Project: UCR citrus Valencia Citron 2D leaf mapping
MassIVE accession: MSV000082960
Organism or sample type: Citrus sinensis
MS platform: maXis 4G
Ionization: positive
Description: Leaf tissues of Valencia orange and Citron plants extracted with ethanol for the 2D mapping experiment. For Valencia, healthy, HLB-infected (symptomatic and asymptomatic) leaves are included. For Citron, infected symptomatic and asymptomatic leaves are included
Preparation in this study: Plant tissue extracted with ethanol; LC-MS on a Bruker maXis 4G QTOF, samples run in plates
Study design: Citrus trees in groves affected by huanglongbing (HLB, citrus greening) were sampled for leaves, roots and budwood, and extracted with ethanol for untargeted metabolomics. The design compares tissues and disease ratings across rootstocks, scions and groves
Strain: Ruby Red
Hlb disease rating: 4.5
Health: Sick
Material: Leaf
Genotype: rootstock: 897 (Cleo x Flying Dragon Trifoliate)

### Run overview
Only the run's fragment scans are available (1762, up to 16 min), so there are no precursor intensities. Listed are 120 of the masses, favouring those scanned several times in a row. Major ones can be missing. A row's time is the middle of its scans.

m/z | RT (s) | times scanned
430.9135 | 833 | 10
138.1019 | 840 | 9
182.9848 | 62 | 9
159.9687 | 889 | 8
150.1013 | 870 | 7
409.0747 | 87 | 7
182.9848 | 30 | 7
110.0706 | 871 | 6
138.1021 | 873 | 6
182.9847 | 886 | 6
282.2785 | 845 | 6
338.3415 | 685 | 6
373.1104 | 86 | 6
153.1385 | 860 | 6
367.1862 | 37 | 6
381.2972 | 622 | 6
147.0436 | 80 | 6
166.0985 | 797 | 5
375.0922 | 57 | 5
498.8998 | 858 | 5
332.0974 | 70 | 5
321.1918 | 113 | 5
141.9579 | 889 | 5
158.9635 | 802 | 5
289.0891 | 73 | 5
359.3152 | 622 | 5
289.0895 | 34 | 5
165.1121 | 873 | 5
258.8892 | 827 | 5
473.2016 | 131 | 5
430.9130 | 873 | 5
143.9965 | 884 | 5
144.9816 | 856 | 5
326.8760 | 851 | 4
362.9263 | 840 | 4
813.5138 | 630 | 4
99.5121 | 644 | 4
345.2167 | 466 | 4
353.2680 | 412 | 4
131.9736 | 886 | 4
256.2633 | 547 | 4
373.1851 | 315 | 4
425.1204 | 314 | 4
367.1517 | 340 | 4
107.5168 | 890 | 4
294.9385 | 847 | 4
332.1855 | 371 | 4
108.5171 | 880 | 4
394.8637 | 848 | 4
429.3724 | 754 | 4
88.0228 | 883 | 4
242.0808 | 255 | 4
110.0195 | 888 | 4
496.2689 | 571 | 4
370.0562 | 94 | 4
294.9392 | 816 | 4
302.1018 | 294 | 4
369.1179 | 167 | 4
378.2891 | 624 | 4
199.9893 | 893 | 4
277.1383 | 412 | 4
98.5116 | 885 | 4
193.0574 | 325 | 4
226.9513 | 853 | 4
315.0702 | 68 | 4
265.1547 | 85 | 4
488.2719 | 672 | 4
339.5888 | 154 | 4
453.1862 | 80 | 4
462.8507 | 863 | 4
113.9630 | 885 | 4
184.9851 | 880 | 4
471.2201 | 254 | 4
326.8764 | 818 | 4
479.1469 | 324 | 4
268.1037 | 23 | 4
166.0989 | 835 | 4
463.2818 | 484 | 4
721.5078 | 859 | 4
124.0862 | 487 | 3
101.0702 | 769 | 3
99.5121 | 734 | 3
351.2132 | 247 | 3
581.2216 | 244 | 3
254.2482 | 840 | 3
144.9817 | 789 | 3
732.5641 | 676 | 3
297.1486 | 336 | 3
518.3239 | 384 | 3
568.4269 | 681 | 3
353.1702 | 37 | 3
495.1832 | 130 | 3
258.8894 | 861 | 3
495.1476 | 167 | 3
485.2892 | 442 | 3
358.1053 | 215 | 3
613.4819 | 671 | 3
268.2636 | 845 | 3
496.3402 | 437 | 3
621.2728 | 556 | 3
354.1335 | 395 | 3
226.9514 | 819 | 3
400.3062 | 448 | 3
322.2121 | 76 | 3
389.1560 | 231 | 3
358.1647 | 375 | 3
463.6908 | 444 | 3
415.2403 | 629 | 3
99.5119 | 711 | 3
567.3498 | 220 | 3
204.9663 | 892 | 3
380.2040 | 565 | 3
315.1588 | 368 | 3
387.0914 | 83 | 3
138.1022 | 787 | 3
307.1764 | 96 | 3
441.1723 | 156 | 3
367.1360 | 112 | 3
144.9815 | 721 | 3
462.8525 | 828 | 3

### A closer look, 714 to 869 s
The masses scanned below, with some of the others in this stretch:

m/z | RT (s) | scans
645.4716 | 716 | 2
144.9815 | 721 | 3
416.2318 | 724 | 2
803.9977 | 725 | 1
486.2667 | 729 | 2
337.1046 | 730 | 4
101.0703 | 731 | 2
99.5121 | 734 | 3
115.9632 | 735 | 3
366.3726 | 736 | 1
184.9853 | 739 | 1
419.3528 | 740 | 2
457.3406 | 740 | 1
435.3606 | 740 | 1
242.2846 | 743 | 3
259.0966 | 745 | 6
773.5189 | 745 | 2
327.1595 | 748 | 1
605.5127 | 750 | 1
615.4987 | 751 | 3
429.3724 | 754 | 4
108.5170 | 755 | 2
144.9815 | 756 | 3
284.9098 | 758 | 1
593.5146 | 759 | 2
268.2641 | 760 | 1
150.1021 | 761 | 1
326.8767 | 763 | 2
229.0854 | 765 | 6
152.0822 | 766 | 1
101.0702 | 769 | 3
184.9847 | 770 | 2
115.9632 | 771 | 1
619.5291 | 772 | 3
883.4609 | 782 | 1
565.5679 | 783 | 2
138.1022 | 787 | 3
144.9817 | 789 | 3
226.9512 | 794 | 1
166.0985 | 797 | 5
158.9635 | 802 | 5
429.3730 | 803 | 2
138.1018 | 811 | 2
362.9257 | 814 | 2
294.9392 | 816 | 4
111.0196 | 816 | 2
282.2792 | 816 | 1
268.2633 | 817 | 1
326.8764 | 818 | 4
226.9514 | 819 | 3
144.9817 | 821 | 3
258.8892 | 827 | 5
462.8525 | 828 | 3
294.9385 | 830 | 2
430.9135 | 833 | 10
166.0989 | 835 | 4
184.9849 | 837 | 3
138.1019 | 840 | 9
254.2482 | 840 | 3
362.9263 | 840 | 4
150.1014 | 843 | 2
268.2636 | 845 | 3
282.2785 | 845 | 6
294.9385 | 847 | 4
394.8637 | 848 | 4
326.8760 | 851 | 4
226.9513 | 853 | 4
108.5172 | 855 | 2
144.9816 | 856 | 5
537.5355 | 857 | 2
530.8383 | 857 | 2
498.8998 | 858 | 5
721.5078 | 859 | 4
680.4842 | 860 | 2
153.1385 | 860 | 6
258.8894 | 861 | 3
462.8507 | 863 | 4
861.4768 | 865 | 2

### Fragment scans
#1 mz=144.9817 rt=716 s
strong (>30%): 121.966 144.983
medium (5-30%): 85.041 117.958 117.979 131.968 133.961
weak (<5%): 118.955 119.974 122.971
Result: Reads as inorganic or metal-containing ion. Confidence 0.80.

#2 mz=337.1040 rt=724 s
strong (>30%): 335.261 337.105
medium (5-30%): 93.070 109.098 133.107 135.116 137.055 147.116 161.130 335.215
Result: Best ion formula, uncertain: C18H18NaO5+. This scan alone may not settle the call.

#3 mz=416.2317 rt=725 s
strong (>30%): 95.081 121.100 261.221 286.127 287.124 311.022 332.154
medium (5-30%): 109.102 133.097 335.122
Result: Fragments with one fitting formula: 109.102 C8H13+.

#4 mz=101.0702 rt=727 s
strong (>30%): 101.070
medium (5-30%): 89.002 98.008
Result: Best ion formula, uncertain: C4H9N2O+. This scan alone may not settle the call.

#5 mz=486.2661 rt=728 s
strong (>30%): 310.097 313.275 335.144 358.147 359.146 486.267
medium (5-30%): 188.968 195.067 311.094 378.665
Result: No annotation.

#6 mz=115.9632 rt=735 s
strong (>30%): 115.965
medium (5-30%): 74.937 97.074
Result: Reads as inorganic or metal-containing ion. This scan alone may not settle the call. Confidence 0.78.

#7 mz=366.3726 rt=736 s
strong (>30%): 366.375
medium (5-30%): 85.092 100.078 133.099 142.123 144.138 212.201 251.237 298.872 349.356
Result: Best ion formula, uncertain: C24H48NO+. This scan alone may not settle the call.

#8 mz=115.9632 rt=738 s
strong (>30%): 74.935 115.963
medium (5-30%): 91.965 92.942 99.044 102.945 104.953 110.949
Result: Reads as inorganic or metal-containing ion. Confidence 0.80.

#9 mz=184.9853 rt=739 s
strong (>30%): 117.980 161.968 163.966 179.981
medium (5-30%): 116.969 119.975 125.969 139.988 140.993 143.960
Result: Reads as inorganic or metal-containing ion. Confidence 0.80.

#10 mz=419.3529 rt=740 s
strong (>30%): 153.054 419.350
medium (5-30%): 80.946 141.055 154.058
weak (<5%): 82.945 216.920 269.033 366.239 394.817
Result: Best ion formula, uncertain: C27H47O3+. Confidence 0.63.
Annotated peaks:
141.055 C7H9O3+
153.054 C8H9O3+
419.350 C27H47O3+ (precursor)

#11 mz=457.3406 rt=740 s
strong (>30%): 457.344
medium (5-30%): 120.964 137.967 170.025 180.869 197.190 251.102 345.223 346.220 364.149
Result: Best ion formula, uncertain: C24H51NaO4P+. This scan alone may not settle the call.

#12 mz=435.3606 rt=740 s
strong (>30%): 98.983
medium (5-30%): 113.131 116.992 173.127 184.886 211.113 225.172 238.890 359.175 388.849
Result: [M+H]+ of C24H51O4P; best candidate, uncertain: Tris(2-ethylhexyl)phosphate, CCCCC(CC)COP(=O)(OCC(CC)CCCC)OCC(CC)CCCC. Confidence 0.58. Class: Organic phosphoric acids and derivatives.
Annotated peaks:
98.983 H4O4P+
113.131 C8H17+
Chance of each structure for C24H51O4P [M+H]+:
Tris(2-ethylhexyl)phosphate, CCCCC(CC)COP(=O)(OCC(CC)CCCC)OCC(CC)CCCC, p=0.58
other, p=0.42

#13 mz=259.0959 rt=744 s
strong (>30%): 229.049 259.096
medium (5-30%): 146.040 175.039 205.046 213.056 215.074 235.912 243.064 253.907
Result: Best ion formula, uncertain: C15H15O4+.

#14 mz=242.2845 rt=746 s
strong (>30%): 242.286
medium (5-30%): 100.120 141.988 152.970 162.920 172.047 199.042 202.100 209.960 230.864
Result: Best ion formula, uncertain: C16H36N+.

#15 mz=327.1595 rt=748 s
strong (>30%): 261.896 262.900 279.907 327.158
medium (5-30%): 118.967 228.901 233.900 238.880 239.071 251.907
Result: Best ion formula, uncertain: C20H23O4+. This scan alone may not settle the call. Some main peaks are unassigned, so the spectrum may be mixed.

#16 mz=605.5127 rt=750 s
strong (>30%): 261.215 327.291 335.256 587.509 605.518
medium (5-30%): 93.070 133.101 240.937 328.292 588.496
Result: Ion C38H69O5+, likely [M+H]+ of C38H68O5; structure open. Confidence 0.93. Class: Glycerolipids.
Annotated peaks:
93.070 C7H9+
133.101 C10H13+
327.291 C20H39O3+
335.256 C21H35O3+
605.518 C38H69O5+ (precursor)

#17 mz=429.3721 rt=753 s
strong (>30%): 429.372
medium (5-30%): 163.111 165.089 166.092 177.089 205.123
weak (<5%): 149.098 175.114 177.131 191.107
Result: The ion is C29H49O2+. This scan alone may not settle the call.

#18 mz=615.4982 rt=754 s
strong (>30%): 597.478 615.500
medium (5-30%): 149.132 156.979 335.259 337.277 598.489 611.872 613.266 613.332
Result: Best ion formula, uncertain: C39H67O5+.

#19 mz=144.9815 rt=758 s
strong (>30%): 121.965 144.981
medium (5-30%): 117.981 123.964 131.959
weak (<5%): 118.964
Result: Reads as inorganic or metal-containing ion. Confidence 0.80.

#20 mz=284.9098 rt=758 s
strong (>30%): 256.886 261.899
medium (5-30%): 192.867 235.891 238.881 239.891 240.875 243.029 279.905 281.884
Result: Reads as inorganic or metal-containing ion. This scan alone may not settle the call. Confidence 0.76.

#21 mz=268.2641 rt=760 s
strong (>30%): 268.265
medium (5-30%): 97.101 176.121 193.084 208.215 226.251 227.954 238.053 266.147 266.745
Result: Best ion formula, uncertain: C17H34NO+. This scan alone may not settle the call.

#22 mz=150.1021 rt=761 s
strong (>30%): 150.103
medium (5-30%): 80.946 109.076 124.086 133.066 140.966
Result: Best ion formula, uncertain: C8H12N3+.

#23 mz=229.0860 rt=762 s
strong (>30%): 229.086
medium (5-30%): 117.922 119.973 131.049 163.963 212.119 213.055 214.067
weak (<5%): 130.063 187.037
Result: Best ion formula, uncertain: C14H13O3+.

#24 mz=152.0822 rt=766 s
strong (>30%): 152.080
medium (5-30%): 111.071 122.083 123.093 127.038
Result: Best ion formula, uncertain: C7H10N3O+.

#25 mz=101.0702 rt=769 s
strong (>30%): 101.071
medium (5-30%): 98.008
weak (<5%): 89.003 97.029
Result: The ion is C4H9N2O+. This scan alone may not settle the call.

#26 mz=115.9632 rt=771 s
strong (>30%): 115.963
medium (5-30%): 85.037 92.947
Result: Reads as inorganic or metal-containing ion. This scan alone may not settle the call. Confidence 0.76.

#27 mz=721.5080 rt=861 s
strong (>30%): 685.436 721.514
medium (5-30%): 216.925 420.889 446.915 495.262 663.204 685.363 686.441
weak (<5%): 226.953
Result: Best ion formula, uncertain: C44H70N2O4P+. Another ion of the same compound would help confirm this. Some main peaks are unassigned, so the spectrum may be mixed.

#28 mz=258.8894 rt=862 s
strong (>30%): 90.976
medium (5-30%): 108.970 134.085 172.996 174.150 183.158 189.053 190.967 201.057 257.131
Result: Reads as salt cluster ion (CH5O4Cl2Na3K+). This scan alone may not settle the call. Confidence 0.94.

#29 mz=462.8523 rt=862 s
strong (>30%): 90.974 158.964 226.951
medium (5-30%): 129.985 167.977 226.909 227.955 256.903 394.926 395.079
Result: Reads as inorganic or metal-containing ion. Confidence 0.80.

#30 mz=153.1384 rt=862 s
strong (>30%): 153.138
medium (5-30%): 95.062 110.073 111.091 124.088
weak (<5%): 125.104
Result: The ion is C9H17N2+.

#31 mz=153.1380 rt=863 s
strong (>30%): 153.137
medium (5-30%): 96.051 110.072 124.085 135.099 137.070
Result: Best ion formula, uncertain: C9H17N2+. This scan alone may not settle the call.

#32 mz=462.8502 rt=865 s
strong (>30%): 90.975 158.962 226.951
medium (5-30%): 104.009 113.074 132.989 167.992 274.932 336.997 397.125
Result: Reads as inorganic or metal-containing ion. Confidence 0.80.

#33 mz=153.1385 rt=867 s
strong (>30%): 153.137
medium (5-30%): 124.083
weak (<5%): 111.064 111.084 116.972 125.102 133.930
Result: Best ion formula, uncertain: C9H17N2+.

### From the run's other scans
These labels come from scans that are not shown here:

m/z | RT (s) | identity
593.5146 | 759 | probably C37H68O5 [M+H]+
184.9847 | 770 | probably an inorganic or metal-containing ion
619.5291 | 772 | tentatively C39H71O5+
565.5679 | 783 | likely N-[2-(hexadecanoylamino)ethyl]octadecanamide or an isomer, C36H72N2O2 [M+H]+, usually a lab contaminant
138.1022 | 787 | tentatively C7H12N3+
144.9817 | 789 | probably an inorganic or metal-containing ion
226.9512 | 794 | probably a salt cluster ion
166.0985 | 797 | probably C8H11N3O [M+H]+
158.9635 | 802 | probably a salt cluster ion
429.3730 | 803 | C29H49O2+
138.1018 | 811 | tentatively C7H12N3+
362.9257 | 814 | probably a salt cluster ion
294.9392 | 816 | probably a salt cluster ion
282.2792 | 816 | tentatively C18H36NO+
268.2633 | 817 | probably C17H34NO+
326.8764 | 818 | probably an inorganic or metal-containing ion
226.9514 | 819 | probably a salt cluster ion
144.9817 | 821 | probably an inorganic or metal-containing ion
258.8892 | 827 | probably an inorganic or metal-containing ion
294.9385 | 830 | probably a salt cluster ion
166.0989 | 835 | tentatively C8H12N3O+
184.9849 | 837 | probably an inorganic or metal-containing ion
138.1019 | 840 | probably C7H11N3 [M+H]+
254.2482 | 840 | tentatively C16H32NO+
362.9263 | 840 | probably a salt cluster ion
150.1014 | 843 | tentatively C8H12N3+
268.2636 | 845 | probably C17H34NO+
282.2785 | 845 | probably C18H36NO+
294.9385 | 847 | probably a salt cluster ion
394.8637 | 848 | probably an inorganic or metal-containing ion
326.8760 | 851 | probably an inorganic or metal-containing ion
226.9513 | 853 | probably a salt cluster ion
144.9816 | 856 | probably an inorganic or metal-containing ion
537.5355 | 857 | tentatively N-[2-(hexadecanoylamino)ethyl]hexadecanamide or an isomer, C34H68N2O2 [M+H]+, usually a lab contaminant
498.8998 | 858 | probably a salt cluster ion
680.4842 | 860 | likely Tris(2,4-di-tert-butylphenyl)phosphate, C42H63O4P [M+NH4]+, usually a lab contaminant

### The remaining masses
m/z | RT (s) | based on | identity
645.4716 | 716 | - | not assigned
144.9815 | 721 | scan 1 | probably an inorganic or metal-containing ion
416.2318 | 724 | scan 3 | not assigned
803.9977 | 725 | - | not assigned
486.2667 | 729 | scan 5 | not assigned
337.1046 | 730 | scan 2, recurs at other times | tentatively C18H18NaO5+ (perhaps background, or a peak's tail)
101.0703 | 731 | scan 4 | tentatively C4H9N2O+
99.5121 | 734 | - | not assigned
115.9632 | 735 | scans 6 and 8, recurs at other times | probably an inorganic or metal-containing ion (perhaps background, or a peak's tail)
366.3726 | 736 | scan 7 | tentatively C24H48NO+
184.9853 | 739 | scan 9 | probably an inorganic or metal-containing ion
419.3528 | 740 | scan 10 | tentatively C27H47O3+
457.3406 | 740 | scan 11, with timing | probably [M+Na]+ of the molecule that gives 435.3606 (tentatively Tris(2-ethylhexyl)phosphate), usually a lab contaminant
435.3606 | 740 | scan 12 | tentatively Tris(2-ethylhexyl)phosphate, C24H51O4P [M+H]+, usually a lab contaminant
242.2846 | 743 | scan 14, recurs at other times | tentatively C16H36N+ (perhaps background, or a peak's tail)
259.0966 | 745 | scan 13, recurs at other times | tentatively C15H15O4+ (perhaps background, or a peak's tail)
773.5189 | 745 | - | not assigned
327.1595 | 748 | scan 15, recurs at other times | tentatively C20H23O4+ (the spectrum may be mixed) (perhaps background, or a peak's tail)
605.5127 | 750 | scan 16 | probably C38H68O5 [M+H]+
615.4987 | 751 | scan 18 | tentatively C39H67O5+
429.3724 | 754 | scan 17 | probably C29H49O2+
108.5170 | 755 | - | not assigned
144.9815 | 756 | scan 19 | probably an inorganic or metal-containing ion
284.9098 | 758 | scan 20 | probably an inorganic or metal-containing ion
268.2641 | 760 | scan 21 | tentatively C17H34NO+
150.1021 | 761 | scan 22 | tentatively C8H12N3+
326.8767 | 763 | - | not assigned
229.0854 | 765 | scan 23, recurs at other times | tentatively C14H13O3+ (perhaps background, or a peak's tail)
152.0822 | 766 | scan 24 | tentatively C7H10N3O+
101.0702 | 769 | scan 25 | probably C4H9N2O+
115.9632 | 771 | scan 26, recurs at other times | probably an inorganic or metal-containing ion (perhaps background, or a peak's tail)
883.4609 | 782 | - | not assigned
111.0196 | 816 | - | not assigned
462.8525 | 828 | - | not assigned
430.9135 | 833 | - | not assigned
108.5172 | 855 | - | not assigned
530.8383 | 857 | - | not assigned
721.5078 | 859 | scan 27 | tentatively C44H70N2O4P+ (the spectrum may be mixed)
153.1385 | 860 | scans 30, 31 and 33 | probably C9H17N2+
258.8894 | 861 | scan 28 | probably a salt cluster ion
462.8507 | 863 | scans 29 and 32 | probably an inorganic or metal-containing ion
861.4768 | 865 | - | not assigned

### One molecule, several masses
- At 740 s, 2 masses probably come from one molecule, tentatively Tris(2-ethylhexyl)phosphate (C24H51O4P), usually a lab contaminant: 435.3606 [M+H]+ and 457.3406 [M+Na]+.